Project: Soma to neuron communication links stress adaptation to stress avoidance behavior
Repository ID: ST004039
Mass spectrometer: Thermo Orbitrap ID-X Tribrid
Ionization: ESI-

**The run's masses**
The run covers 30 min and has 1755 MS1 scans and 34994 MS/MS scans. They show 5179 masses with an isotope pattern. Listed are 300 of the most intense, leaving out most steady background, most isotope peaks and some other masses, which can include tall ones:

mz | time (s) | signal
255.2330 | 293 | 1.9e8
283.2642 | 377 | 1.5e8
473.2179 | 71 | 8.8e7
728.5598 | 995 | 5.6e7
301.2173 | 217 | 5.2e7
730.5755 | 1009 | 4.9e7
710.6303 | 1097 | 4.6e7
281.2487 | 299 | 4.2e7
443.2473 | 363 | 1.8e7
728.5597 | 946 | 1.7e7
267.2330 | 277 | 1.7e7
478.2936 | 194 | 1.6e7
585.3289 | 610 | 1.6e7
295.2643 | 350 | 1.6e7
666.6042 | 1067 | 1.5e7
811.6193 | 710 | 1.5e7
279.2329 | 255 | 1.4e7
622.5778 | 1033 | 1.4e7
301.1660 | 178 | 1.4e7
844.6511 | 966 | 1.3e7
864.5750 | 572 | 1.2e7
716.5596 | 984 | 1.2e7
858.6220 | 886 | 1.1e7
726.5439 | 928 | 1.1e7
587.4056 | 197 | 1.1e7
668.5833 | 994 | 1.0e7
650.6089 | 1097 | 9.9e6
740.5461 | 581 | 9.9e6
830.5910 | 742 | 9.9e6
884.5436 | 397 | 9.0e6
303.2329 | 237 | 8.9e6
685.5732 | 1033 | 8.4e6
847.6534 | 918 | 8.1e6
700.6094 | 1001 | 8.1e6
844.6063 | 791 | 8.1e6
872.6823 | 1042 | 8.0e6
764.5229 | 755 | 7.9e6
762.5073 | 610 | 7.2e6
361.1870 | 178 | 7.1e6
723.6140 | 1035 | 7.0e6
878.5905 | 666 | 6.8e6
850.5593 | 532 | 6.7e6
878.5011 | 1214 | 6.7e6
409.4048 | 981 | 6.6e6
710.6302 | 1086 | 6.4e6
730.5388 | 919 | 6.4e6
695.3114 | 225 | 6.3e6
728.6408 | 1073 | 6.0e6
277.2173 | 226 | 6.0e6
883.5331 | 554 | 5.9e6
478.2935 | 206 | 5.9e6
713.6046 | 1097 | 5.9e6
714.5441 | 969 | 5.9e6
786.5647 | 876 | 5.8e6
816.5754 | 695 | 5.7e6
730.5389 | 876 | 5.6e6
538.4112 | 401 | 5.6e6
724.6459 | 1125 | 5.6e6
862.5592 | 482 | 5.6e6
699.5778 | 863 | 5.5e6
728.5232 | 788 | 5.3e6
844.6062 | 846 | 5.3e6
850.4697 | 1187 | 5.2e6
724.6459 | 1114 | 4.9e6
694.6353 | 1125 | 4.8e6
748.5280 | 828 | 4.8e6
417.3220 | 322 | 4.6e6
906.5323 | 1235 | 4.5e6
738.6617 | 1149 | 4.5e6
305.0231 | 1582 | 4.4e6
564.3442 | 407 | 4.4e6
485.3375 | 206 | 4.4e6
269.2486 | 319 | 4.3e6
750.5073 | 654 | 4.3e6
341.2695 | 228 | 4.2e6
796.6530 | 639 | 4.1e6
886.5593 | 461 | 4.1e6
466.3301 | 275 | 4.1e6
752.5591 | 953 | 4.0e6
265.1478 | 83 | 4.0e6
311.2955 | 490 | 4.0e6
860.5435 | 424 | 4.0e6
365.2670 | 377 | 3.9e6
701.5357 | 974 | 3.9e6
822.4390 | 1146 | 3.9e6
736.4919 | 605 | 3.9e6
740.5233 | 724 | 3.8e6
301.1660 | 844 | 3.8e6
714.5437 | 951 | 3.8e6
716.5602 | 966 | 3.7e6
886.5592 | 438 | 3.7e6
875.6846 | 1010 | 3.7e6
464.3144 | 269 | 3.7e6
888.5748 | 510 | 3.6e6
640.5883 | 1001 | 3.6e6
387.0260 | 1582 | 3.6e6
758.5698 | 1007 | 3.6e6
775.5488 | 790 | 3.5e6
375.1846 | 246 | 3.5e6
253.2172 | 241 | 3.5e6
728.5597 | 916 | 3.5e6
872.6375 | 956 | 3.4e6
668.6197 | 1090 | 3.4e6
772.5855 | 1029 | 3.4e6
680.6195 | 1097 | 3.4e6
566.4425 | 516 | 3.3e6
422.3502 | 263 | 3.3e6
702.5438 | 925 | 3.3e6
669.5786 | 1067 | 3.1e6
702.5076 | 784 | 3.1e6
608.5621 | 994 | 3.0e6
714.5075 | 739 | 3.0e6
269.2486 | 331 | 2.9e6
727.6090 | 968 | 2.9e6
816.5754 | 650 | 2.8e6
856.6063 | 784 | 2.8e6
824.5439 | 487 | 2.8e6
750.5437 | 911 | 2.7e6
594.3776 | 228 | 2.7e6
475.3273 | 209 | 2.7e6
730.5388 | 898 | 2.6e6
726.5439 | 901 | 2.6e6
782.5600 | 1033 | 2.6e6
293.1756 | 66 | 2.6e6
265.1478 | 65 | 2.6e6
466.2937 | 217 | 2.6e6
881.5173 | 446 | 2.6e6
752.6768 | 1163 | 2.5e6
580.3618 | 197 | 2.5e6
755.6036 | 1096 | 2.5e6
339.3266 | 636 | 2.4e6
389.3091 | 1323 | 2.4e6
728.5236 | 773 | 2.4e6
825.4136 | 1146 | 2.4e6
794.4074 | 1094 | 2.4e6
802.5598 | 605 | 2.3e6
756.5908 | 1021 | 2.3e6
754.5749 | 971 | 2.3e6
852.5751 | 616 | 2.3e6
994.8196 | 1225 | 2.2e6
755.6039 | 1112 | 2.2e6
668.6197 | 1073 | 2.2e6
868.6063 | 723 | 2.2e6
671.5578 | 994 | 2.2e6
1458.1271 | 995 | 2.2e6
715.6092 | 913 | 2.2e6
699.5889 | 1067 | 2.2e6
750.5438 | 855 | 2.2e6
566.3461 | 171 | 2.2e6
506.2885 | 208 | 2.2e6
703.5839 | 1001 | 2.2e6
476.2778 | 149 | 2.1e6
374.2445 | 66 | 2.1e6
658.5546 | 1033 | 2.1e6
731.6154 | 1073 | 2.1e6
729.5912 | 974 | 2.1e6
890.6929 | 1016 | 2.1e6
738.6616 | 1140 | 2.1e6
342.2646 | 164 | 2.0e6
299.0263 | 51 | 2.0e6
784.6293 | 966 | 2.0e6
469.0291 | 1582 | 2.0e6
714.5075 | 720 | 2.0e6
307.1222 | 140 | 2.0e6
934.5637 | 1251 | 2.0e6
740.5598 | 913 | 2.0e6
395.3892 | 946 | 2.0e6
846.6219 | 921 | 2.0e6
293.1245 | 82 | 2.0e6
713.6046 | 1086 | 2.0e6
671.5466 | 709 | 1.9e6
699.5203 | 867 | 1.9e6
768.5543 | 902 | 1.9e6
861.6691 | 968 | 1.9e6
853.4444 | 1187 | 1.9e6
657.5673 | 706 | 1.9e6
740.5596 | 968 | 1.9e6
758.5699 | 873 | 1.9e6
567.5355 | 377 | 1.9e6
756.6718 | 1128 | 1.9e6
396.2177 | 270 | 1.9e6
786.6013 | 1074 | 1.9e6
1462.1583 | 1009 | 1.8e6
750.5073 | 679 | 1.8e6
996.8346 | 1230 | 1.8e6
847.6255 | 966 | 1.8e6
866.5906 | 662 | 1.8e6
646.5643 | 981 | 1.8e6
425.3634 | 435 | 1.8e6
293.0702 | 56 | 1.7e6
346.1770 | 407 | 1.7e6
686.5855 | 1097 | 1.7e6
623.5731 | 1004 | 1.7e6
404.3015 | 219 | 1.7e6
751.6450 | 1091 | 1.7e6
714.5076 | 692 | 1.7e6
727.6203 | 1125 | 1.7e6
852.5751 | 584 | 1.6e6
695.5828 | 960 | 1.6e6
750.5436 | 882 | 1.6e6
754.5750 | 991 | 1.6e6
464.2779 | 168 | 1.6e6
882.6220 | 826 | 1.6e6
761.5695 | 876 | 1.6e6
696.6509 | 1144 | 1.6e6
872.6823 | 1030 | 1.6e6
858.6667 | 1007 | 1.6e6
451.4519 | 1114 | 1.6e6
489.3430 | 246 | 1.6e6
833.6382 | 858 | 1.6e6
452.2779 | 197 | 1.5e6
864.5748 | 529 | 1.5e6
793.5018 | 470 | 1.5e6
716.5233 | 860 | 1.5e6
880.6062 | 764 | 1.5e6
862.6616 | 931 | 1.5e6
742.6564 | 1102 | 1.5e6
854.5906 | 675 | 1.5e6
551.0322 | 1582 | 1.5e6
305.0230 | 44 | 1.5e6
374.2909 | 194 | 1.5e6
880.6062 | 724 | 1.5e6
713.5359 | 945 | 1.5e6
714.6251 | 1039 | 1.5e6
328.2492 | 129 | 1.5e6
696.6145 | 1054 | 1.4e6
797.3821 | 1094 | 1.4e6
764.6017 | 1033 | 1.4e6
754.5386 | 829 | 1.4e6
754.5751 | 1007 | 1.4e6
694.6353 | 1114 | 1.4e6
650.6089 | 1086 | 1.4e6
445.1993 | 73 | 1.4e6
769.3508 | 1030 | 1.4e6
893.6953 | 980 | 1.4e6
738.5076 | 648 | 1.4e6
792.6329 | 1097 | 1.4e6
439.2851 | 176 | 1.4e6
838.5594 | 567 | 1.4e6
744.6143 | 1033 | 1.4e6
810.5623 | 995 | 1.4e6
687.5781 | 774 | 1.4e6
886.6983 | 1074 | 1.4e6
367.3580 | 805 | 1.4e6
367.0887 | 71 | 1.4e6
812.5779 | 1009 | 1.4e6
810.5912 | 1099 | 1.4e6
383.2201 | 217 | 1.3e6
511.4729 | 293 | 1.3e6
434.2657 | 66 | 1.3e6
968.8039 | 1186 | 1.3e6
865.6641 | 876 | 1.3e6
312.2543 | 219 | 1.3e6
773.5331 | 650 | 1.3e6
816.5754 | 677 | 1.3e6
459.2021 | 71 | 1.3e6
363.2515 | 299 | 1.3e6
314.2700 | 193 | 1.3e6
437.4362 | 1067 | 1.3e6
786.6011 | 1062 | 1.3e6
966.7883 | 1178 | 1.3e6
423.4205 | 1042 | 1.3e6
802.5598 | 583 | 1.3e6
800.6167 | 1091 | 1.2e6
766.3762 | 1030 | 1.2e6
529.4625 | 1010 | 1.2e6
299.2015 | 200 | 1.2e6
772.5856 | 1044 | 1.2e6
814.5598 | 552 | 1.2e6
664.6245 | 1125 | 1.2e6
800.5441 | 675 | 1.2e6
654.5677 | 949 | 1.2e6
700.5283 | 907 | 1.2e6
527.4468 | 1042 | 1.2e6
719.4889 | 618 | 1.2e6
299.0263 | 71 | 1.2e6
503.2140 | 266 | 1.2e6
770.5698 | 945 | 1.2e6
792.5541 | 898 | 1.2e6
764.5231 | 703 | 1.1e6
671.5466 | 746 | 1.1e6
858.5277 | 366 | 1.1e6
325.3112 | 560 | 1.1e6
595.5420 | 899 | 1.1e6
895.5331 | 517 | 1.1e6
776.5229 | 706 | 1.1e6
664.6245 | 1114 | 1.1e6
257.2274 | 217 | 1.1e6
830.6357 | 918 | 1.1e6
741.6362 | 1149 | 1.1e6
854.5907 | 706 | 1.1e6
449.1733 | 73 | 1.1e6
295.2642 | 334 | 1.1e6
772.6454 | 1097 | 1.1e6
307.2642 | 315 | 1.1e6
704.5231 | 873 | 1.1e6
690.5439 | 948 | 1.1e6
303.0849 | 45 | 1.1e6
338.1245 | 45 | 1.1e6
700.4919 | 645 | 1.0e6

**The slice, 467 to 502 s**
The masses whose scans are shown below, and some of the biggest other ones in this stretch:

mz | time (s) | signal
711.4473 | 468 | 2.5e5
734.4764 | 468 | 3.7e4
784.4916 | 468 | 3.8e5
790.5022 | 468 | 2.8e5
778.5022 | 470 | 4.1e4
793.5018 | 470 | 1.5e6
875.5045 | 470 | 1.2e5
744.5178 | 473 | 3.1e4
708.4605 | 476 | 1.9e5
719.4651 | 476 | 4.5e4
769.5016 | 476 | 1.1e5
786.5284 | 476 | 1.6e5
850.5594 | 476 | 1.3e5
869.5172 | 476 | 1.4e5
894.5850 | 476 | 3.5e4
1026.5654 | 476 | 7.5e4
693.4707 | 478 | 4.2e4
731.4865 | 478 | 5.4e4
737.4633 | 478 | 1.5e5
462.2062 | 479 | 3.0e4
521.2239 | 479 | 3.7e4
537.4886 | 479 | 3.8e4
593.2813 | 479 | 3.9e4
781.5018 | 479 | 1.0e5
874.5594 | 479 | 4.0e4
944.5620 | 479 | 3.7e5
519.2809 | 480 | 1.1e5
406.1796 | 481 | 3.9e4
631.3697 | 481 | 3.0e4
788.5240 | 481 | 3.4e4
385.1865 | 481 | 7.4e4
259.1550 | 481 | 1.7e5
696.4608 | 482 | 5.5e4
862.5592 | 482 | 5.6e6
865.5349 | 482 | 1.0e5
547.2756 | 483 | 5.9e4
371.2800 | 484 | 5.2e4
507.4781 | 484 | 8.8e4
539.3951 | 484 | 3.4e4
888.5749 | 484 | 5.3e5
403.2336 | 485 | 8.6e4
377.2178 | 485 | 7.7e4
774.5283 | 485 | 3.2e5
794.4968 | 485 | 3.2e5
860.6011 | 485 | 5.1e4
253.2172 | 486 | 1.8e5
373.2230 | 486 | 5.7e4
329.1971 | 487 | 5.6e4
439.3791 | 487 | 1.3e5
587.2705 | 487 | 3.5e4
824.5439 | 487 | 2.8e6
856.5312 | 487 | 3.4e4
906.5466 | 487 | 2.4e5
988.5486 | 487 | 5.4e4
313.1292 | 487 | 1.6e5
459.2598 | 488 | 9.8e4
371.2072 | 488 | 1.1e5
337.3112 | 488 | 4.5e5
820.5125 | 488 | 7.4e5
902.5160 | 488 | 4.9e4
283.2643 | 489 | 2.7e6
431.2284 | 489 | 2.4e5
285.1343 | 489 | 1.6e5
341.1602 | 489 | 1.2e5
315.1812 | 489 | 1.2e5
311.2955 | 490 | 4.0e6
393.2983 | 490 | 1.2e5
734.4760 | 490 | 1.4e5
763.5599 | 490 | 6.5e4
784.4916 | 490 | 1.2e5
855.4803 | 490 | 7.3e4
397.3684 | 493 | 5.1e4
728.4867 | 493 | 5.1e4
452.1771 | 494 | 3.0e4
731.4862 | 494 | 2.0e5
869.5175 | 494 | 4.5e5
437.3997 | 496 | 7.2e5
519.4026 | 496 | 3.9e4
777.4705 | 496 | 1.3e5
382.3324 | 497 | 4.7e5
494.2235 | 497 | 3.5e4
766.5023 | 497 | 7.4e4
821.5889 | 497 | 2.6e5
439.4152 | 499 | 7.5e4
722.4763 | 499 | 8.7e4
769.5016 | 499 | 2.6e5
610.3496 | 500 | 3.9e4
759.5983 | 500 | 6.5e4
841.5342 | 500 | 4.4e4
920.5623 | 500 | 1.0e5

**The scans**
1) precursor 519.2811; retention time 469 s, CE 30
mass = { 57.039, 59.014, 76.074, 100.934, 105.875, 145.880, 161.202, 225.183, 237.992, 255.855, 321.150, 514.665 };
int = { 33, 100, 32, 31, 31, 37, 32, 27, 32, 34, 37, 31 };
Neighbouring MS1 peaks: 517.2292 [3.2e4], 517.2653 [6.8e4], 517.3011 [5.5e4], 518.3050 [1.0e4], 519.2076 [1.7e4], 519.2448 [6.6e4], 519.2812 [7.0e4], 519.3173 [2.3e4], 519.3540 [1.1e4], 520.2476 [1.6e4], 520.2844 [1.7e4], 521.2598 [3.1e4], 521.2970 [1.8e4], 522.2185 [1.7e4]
Ion formula probably C25H43O11-. Another ion of the same compound would help confirm this. Some main peaks are unassigned, so the spectrum may be mixed. The spectrum may be mixed.

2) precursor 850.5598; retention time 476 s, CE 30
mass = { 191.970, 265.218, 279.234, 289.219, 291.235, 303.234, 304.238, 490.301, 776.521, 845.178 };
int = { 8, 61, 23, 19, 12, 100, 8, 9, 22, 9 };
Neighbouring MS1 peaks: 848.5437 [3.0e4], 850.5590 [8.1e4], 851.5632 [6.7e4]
[M+CH3COO]- of PC 17:2_20:4, C45H78NO8P (rule-based lipid annotation). Double-bond positions are not determined.
Peak formulas, by exact mass:
  303.234 C20H31O2-
  265.218 C17H29O2-
  191.970 C4H3NO6P-

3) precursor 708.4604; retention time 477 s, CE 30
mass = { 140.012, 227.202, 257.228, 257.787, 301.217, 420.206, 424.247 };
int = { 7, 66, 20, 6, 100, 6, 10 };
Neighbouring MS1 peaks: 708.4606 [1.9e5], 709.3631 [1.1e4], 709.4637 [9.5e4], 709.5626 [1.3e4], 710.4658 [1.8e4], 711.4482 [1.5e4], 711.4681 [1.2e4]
The fragments point to phosphatidylethanolamine: PE 14:0_20:5, C39H68NO8P, [M-H]-. Double-bond positions are not determined.
Peak formulas, by exact mass:
  424.247 C19H39NO7P-
  301.217 C20H29O2-
  257.228 C19H29-
  227.202 C14H27O2-
  140.012 C2H7NO4P-

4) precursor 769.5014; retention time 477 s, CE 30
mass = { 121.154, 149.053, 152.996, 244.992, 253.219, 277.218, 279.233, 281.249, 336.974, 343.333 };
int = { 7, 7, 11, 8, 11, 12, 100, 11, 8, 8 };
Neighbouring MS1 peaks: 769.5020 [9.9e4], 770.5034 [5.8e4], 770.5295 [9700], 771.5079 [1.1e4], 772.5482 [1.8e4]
Lipid: PG 18:2_18:2 (C42H75O10P, [M-H]-).
Peak formulas, by exact mass:
  281.249 C18H33O2-
  279.233 C18H31O2-
  277.218 C18H29O2-
  152.996 C3H6O5P-

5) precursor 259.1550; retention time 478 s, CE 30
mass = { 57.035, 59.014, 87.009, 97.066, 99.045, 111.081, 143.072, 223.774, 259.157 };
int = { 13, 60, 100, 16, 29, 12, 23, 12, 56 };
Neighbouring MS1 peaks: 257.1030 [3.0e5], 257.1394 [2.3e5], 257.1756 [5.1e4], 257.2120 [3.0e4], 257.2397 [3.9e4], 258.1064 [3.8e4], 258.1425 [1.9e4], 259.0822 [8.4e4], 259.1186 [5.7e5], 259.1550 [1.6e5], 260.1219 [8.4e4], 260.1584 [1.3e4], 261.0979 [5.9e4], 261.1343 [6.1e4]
Tentative formulas, best first: C13H23O5- 0.96. Top candidate: [M-H]- of C13H24O5. If C13H23O5-: assigned product ions: 143.072 C7H11O3-, 111.081 C7H11O-, 99.045 C5H7O2-, 97.066 C6H9O-, 87.009 C3H3O3-, 59.014 C2H3O2-, 57.035 C3H5O-. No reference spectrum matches. The spectrum may be mixed.

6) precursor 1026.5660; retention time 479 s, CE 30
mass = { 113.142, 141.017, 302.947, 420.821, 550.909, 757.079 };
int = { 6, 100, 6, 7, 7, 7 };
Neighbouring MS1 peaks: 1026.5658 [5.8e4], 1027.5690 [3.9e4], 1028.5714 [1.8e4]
Ion formula probably C54H84F3NO12P-. Another ion of the same compound would help confirm this.
Peak formulas, by exact mass:
  141.017 C4H4F3O2-

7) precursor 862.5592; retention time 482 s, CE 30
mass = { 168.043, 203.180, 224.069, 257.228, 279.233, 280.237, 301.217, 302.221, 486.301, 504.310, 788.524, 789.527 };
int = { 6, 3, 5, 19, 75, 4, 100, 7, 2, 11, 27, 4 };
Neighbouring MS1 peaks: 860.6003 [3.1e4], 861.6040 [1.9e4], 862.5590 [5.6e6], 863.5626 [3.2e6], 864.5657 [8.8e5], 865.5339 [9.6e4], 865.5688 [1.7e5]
The fragments point to phosphatidylcholine: PC 18:2_20:5, C46H78NO8P, [M+CH3COO]-. Chain lengths come from the fragments; sn-positions and double-bond positions are open.
Peak formulas, by exact mass:
  788.524 C45H75NO8P- (C3H6O2 lost)
  504.310 C25H47NO7P-
  301.217 C20H29O2-
  279.233 C18H31O2-
  257.228 C19H29-
  224.069 C7H15NO5P-
  168.043 C4H11NO4P-

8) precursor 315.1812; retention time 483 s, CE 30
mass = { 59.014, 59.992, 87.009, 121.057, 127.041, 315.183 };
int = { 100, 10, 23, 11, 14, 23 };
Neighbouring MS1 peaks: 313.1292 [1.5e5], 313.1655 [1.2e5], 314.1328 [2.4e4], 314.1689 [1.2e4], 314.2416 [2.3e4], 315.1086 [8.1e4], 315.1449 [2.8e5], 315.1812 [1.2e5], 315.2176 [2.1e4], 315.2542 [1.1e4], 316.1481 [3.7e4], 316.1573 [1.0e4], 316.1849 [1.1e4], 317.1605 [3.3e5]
Composition C16H27O6-; not identified further.
Peak formulas, by exact mass:
  315.183 C16H27O6- precursor
  127.041 C6H7O3-
  87.009 C3H3O3-
  59.014 C2H3O2-

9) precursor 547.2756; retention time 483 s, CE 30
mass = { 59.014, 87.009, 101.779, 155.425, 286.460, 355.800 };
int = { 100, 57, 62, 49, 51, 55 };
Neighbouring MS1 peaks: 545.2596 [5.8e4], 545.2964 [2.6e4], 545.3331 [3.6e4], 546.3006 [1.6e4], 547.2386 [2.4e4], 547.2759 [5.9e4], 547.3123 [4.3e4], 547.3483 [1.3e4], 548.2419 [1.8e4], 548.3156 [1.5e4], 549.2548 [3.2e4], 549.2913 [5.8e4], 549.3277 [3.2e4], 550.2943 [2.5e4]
Ion formula probably C26H43O12-. Another ion of the same compound would help confirm this. Some main peaks are unassigned, so the spectrum may be mixed. The spectrum may be mixed.

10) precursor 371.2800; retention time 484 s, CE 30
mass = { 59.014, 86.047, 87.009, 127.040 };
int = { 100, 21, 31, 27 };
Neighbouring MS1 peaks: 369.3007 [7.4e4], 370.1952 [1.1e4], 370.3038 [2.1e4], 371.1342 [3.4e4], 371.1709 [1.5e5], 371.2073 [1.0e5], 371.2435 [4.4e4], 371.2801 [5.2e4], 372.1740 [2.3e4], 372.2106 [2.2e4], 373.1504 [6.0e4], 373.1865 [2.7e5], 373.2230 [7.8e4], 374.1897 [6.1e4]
Composition C21H39O5-; not identified further.
Peak formulas, by exact mass:
  127.040 C6H7O3-
  87.009 C3H3O3-
  59.014 C2H3O2-

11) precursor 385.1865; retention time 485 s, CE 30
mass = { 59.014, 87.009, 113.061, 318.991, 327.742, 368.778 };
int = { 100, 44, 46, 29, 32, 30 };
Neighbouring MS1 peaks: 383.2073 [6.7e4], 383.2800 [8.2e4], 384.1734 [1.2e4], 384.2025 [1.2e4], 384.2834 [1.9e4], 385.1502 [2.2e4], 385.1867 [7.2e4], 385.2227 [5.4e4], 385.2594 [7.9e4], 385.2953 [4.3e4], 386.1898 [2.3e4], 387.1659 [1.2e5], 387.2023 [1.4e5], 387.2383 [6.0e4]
Composition C19H29O8-; not identified further.
Peak formulas, by exact mass:
  113.061 C6H9O2-
  87.009 C3H3O3-
  59.014 C2H3O2-

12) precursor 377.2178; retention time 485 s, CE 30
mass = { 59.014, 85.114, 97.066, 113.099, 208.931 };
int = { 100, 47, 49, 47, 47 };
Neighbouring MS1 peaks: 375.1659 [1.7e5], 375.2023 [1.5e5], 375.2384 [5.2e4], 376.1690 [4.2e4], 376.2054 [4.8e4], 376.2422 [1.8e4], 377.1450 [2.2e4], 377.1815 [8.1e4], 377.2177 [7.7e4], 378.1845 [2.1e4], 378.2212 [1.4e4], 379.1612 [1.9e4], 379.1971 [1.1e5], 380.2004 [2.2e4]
Composition C18H33O8-; not identified further.
Peak formulas, by exact mass:
  97.066 C6H9O-
  59.014 C2H3O2-

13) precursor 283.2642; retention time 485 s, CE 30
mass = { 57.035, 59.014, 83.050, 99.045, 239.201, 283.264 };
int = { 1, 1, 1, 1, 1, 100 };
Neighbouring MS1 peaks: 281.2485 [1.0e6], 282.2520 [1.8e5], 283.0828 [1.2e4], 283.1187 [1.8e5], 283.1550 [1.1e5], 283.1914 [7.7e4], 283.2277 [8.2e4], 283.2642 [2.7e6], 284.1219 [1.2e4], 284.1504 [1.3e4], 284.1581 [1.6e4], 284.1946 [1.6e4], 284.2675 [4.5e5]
Composition C18H35O2-; not identified further. Class: Fatty Acyls. Possibly formed in the source.
Peak formulas, by exact mass:
  283.264 C18H35O2- precursor
  239.201 C15H27O2- (C3H8 lost)
  99.045 C5H7O2-
  83.050 C5H7O-
  59.014 C2H3O2-
  57.035 C3H5O-

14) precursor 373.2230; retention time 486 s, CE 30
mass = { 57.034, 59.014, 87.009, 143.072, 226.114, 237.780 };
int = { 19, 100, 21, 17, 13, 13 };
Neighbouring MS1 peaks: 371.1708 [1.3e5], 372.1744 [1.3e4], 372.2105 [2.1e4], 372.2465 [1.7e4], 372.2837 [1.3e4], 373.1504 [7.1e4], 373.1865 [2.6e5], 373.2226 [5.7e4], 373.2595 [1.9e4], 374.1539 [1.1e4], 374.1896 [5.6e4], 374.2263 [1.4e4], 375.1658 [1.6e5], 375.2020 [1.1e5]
Composition C19H33O7-; not identified further.
Peak formulas, by exact mass:
  143.072 C7H11O3-
  87.009 C3H3O3-
  59.014 C2H3O2-
  57.034 C3H5O-

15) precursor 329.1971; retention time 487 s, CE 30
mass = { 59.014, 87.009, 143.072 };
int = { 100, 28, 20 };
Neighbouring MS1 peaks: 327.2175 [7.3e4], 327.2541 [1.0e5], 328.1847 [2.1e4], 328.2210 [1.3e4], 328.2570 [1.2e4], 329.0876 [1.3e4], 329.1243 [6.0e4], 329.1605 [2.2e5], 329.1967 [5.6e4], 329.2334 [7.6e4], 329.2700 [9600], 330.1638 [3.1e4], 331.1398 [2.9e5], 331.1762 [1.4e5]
Ion formula probably C17H29O6-. The spectrum may be mixed.
Peak formulas, by exact mass:
  143.072 C7H11O3-
  87.009 C3H3O3-
  59.014 C2H3O2-

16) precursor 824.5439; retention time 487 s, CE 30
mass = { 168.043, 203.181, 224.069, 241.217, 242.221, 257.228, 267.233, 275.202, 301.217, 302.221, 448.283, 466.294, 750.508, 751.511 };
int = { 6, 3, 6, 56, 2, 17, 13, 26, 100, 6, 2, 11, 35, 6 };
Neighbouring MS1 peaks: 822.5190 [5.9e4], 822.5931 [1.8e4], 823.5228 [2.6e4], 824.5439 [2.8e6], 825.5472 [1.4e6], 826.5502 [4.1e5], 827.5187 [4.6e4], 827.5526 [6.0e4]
[M+CH3COO]- of PC 15:0_20:5, C43H76NO8P (rule-based lipid annotation). Chain lengths come from the fragments; sn-positions and double-bond positions are open.
Peak formulas, by exact mass:
  750.508 C42H73NO8P- (C3H6O2 lost)
  466.294 C22H45NO7P-
  301.217 C20H29O2-
  275.202 C18H27O2-
  267.233 C17H31O2-
  257.228 C19H29-
  241.217 C15H29O2-
  224.069 C7H15NO5P-
  168.043 C4H11NO4P-

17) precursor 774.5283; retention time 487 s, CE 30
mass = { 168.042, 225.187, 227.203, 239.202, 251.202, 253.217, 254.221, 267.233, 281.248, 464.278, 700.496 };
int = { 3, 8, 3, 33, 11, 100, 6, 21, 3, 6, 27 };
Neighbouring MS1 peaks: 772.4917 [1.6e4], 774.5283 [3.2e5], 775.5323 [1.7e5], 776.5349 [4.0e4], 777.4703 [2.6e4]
phosphatidylcholine; PC 15:1_16:1; C39H74NO8P; [M+CH3COO]-.
Peak formulas, by exact mass:
  464.278 C22H43NO7P-
  267.233 C17H31O2-
  253.217 C16H29O2-
  251.202 C16H27O2-
  239.202 C15H27O2-

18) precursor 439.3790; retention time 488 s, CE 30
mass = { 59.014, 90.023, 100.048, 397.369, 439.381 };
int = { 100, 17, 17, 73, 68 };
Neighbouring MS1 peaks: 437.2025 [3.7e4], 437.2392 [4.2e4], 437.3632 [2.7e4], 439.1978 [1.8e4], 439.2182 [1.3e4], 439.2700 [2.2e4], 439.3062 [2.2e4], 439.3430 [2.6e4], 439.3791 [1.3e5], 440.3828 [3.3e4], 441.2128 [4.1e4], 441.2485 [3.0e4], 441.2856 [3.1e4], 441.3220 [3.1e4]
Composition C27H51O4-; not identified further.
Candidates for C27H52O4 [M-H]-, with the chance of each:
  0.09 2-acetyloxypentacosanoic acid, CCCCCCCCCCCCCCCCCCCCCCCC(OC(C)=O)C(=O)O
  0.03 2-acetyloxy-23-methyltetracosanoic acid, CC(=O)OC(CCCCCCCCCCCCCCCCCCCCC(C)C)C(=O)O
  0.88 something else
Peak formulas, by exact mass:
  439.381 C27H51O4- precursor
  397.369 C25H49O3- (C2H2O lost)
  59.014 C2H3O2-

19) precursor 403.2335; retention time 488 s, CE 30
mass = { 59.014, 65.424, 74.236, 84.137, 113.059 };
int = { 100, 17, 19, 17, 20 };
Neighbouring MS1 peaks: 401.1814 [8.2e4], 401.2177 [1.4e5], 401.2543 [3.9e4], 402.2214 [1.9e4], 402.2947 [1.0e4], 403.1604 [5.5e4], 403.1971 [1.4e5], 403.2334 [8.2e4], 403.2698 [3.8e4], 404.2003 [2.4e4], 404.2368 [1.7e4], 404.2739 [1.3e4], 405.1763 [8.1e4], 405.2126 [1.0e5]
Composition C20H35O8-; not identified further. The spectrum may be mixed.
Peak formulas, by exact mass:
  59.014 C2H3O2-

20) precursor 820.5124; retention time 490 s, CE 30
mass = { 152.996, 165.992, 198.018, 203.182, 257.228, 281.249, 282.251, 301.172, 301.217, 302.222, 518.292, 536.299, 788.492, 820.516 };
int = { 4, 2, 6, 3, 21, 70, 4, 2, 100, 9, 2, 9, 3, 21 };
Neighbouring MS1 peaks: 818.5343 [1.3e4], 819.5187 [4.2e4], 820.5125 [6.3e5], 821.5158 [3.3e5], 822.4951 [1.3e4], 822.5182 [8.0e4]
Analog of PE 38:6; mass difference +58.0055, +C2H2O2. 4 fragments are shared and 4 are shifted. Formula C45H76NO10P, [M-H]-.
Peak formulas, by exact mass:
  820.516 C45H75NO10P- precursor
  536.299 C25H47NO9P-
  301.217 C20H29O2-
  281.249 C18H33O2-
  257.228 C19H29-
  198.018 C4H9NO6P-

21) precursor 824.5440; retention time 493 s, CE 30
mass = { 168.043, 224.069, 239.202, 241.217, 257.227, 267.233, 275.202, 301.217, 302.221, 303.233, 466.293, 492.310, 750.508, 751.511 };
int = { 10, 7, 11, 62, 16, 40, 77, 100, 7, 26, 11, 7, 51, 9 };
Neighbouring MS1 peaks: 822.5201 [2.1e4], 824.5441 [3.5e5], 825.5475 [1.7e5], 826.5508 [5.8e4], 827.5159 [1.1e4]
phosphatidylcholine; PC 35:5; C43H76NO8P; [M+CH3COO]-.
Peak formulas, by exact mass:
  750.508 C42H73NO8P- (C3H6O2 lost)
  492.310 C24H47NO7P-
  466.293 C22H45NO7P-
  303.233 C20H31O2-
  301.217 C20H29O2-
  275.202 C18H27O2-
  267.233 C17H31O2-
  257.227 C19H29-
  241.217 C15H29O2-
  239.202 C15H27O2-
  224.069 C7H15NO5P-
  168.043 C4H11NO4P-

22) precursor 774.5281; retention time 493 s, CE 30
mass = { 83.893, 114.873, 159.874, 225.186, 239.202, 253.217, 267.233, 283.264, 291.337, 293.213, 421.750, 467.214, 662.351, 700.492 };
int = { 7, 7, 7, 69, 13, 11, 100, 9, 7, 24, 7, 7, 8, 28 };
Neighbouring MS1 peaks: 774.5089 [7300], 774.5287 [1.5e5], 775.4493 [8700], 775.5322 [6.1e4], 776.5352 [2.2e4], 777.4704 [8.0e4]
Lipid: PC 14:1_17:1 (C39H74NO8P, [M+CH3COO]-).
Peak formulas, by exact mass:
  700.492 C38H71NO8P- (C3H6O2 lost)
  283.264 C18H35O2-
  267.233 C17H31O2-
  253.217 C16H29O2-
  239.202 C15H27O2-
  225.186 C14H25O2-

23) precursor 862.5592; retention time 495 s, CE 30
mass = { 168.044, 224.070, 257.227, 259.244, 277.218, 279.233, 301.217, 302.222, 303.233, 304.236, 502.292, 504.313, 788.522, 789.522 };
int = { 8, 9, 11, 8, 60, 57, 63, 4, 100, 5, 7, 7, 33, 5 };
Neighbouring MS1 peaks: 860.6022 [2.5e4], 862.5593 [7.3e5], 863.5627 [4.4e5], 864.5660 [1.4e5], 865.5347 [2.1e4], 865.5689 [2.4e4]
Fragments are those of a phosphatidylcholine. Mass fits PC 38:7, C46H78NO8P, as [M+CH3COO]-.
Peak formulas, by exact mass:
  788.522 C45H75NO8P- (C3H6O2 lost)
  303.233 C20H31O2-
  301.217 C20H29O2-
  279.233 C18H31O2-
  277.218 C18H29O2-
  257.227 C19H29-
  168.044 C4H11NO4P-

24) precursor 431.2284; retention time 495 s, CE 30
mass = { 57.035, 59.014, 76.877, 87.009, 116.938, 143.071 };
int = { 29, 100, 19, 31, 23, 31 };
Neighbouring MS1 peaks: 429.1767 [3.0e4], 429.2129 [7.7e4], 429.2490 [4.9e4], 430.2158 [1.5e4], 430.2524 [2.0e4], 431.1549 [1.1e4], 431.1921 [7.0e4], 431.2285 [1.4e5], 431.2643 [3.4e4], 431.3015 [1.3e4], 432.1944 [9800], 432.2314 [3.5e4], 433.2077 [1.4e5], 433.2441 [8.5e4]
Ion formula probably C21H35O9-.
Peak formulas, by exact mass:
  143.071 C7H11O3-
  87.009 C3H3O3-
  59.014 C2H3O2-
  57.035 C3H5O-

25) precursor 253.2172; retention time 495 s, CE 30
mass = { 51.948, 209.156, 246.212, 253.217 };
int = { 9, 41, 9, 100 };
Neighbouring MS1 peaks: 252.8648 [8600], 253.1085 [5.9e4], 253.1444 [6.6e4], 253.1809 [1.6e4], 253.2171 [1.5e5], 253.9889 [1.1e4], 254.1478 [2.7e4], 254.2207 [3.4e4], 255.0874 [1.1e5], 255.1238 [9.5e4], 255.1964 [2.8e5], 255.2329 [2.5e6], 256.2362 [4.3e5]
Composition C16H29O2-; not identified further. Possibly formed in the source.
Peak formulas, by exact mass:
  253.217 C16H29O2- precursor
  209.156 C13H21O2- (C3H8 lost)

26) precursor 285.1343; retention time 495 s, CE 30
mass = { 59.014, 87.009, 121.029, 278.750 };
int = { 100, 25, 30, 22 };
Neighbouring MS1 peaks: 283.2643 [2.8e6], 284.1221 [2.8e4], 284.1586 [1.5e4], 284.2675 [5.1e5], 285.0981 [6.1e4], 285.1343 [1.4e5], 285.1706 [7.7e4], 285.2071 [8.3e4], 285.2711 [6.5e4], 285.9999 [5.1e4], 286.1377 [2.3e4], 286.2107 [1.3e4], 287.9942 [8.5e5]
Composition C14H21O6-; not identified further. Possibly formed in the source.
Peak formulas, by exact mass:
  121.029 C7H5O2-
  87.009 C3H3O3-
  59.014 C2H3O2-

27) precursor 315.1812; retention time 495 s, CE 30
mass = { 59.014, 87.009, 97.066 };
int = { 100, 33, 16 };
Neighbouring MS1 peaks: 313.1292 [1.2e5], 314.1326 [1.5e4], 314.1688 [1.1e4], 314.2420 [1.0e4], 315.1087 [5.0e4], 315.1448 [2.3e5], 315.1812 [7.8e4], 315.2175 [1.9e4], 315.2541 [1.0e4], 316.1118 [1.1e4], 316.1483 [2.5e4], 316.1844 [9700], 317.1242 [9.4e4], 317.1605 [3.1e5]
Composition C16H27O6-; not identified further.
Peak formulas, by exact mass:
  97.066 C6H9O-
  87.009 C3H3O3-
  59.014 C2H3O2-

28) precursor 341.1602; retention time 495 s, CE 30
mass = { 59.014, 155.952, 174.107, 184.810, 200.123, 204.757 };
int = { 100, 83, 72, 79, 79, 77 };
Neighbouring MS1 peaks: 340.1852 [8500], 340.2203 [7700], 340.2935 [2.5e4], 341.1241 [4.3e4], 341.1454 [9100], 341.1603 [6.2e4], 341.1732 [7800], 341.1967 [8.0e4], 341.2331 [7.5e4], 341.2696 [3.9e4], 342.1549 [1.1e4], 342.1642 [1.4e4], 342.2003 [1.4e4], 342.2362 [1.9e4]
Composition C17H25O7-; not identified further. A better scan would help confirm this. Some main peaks are unassigned, so the spectrum may be mixed. The spectrum may be mixed.

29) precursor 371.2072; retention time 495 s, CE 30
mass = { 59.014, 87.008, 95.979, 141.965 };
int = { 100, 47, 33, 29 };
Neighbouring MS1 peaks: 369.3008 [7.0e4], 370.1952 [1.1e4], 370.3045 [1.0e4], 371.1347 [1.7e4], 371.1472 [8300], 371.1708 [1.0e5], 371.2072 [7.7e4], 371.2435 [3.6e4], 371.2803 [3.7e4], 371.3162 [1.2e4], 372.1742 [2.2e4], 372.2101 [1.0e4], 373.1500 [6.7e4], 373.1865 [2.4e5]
Composition C19H31O7-; not identified further.
Peak formulas, by exact mass:
  87.008 C3H3O3-
  59.014 C2H3O2-

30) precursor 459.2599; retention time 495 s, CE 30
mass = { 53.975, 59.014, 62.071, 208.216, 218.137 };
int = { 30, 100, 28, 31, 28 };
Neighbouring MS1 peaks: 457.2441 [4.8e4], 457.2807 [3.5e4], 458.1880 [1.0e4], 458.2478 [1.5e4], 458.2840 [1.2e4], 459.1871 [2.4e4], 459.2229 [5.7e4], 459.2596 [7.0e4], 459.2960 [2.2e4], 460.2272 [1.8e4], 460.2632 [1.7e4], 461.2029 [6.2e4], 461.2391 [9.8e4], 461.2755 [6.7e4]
Ion formula probably C23H39O9-. A better scan would help confirm this. The spectrum may be mixed.

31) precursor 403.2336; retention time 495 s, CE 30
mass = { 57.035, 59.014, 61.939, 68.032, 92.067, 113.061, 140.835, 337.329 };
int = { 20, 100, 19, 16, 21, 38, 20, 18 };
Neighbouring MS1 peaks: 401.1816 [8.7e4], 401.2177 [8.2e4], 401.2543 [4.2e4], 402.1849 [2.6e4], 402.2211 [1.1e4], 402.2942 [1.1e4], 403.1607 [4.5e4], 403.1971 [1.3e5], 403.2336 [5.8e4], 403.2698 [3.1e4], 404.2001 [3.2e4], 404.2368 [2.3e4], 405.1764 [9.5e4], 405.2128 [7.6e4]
Composition C20H35O8-; not identified further. A better scan would help confirm this. The spectrum may be mixed.
Peak formulas, by exact mass:
  113.061 C6H9O2-
  59.014 C2H3O2-
  57.035 C3H5O-

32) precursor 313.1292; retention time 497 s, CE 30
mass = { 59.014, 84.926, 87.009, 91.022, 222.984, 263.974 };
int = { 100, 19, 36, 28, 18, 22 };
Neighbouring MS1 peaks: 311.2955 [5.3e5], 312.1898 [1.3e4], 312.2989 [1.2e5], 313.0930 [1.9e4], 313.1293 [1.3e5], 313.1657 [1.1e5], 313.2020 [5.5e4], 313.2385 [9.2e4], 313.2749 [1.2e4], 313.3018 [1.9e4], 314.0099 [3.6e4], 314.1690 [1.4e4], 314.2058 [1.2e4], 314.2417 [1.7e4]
Ion formula probably C15H21O7-. A better scan would help confirm this. The spectrum may be mixed.
Peak formulas, by exact mass:
  87.009 C3H3O3-
  59.014 C2H3O2-

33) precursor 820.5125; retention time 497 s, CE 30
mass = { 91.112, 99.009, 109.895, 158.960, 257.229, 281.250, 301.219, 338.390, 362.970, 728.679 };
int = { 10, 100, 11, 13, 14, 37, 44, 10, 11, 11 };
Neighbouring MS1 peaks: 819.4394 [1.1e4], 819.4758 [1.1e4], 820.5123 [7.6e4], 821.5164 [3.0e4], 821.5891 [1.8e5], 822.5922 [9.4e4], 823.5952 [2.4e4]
Tentatively the lipid PE 38:7 (C43H72NO8P, [M+CH3COO]-). Another ion of the same compound would help confirm this.
Peak formulas, by exact mass:
  281.250 C18H33O2-
  99.009 C4H3O3-

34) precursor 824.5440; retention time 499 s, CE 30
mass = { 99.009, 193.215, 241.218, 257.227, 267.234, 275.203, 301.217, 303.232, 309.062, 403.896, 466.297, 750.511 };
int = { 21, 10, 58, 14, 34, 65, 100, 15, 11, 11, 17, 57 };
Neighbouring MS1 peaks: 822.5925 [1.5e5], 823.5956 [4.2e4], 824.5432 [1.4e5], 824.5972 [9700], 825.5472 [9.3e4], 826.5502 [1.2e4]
[M+CH3COO]- of PC 35:5, C43H76NO8P (rule-based lipid annotation). Sum composition; the individual chains are not resolved.
Peak formulas, by exact mass:
  301.217 C20H29O2-
  267.234 C17H31O2-
  257.227 C19H29-
  241.218 C15H29O2-
  99.009 C4H3O3-

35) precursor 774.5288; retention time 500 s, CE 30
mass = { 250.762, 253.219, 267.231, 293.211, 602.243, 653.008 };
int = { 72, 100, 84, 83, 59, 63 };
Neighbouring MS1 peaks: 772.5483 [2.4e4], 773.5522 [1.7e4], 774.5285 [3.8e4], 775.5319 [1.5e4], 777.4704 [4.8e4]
Ion formula probably C41H77NO10P-.

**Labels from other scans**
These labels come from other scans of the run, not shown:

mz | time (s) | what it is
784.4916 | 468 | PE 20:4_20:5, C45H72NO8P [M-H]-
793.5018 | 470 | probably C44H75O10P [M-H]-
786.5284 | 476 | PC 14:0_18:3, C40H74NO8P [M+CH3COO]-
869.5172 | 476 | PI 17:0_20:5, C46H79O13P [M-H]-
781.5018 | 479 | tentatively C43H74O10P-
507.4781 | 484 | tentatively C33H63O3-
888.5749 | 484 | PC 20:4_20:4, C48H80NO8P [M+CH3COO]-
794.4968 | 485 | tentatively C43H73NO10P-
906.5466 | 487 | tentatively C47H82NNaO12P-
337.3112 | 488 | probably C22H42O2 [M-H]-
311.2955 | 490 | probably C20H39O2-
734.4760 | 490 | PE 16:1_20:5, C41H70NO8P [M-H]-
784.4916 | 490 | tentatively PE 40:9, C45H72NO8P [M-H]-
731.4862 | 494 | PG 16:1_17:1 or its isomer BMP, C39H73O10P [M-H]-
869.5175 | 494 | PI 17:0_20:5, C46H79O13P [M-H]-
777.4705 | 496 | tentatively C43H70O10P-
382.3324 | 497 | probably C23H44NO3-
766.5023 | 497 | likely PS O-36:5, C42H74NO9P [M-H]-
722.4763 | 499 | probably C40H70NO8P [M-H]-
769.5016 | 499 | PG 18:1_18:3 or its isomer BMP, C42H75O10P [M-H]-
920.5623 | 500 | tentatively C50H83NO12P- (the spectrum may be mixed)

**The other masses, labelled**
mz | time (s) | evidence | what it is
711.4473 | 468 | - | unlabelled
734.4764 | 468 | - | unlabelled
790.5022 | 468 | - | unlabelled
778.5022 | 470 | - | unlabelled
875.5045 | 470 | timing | probably [M-H+CH3COONa]- of the molecule that gives 793.5018 (C44H75O10P)
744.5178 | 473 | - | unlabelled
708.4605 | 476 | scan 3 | PE 14:0_20:5, C39H68NO8P [M-H]-
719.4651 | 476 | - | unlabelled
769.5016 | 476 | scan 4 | PG 18:2_18:2 or its isomer BMP, C42H75O10P [M-H]-
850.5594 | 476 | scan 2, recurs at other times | PC 17:2_20:4, C45H78NO8P [M+CH3COO]- (perhaps background, or a peak's tail)
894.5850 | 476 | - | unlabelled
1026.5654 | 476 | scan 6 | tentatively C54H84F3NO12P-
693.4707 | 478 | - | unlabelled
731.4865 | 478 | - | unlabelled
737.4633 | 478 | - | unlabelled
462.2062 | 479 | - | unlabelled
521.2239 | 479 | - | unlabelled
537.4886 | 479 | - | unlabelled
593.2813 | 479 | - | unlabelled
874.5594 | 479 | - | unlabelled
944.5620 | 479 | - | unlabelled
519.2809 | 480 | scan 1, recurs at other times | tentatively C25H43O11- (the spectrum may be mixed) (perhaps background, or a peak's tail)
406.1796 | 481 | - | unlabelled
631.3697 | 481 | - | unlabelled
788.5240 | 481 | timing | probably an in-source fragment of the molecule that gives 862.5592 (PC 18:2_20:5)
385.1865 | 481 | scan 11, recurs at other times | C19H29O8- (perhaps background, or a peak's tail)
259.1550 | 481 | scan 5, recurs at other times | unlabelled (perhaps background, or a peak's tail)
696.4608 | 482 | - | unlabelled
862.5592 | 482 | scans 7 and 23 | PC 18:2_20:5, C46H78NO8P [M+CH3COO]-
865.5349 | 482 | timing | probably [M+NO3]- of the molecule that gives 862.5592 (PC 18:2_20:5)
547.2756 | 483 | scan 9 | tentatively C26H43O12- (the spectrum may be mixed)
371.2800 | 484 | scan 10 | C21H39O5-
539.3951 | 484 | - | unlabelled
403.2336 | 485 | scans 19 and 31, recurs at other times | C20H35O8- (the spectrum may be mixed) (perhaps background, or a peak's tail)
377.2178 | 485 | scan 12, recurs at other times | C18H33O8- (perhaps background, or a peak's tail)
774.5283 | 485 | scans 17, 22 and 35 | PC 15:1_16:1, C39H74NO8P [M+CH3COO]-
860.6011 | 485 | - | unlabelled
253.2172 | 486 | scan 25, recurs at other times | C16H29O2- (perhaps background, or a peak's tail)
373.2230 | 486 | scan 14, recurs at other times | C19H33O7- (perhaps background, or a peak's tail)
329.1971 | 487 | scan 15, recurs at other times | tentatively C17H29O6- (the spectrum may be mixed) (perhaps background, or a peak's tail)
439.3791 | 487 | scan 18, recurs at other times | C27H51O4- (perhaps background, or a peak's tail)
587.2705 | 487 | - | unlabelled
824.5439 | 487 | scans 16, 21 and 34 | PC 15:0_20:5, C43H76NO8P [M+CH3COO]-
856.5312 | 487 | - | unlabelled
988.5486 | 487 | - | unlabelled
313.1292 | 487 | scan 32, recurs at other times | tentatively C15H21O7- (the spectrum may be mixed) (perhaps background, or a peak's tail)
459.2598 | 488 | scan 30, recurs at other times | tentatively C23H39O9- (the spectrum may be mixed) (perhaps background, or a peak's tail)
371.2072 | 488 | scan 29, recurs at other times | C19H31O7- (perhaps background, or a peak's tail)
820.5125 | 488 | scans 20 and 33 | tentatively PE 38:7, C43H72NO8P [M+CH3COO]-
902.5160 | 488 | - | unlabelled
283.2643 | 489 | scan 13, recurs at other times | C18H35O2- (perhaps background, or a peak's tail)
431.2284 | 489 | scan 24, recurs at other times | tentatively C21H35O9- (perhaps background, or a peak's tail)
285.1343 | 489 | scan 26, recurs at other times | C14H21O6- (perhaps background, or a peak's tail)
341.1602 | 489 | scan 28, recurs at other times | probably C17H25O7- (the spectrum may be mixed) (perhaps background, or a peak's tail)
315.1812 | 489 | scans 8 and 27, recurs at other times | C16H27O6- (perhaps background, or a peak's tail)
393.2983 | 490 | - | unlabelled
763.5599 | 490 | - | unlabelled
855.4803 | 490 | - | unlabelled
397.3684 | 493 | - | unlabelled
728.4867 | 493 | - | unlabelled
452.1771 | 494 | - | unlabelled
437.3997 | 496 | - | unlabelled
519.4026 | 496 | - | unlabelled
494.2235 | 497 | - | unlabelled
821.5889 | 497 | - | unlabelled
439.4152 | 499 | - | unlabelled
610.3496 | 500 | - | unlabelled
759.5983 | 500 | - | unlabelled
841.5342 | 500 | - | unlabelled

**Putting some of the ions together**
- At 470 s, 2 masses probably come from one molecule, C44H75O10P: 793.5018 [M-H]- and 875.5045 [M-H+CH3COONa]-.
- At 482 s, 3 masses probably come from one molecule, PC 18:2_20:5 (C46H78NO8P): 862.5592 [M+CH3COO]-, 865.5349 [M+NO3]- and 788.5240 fragment.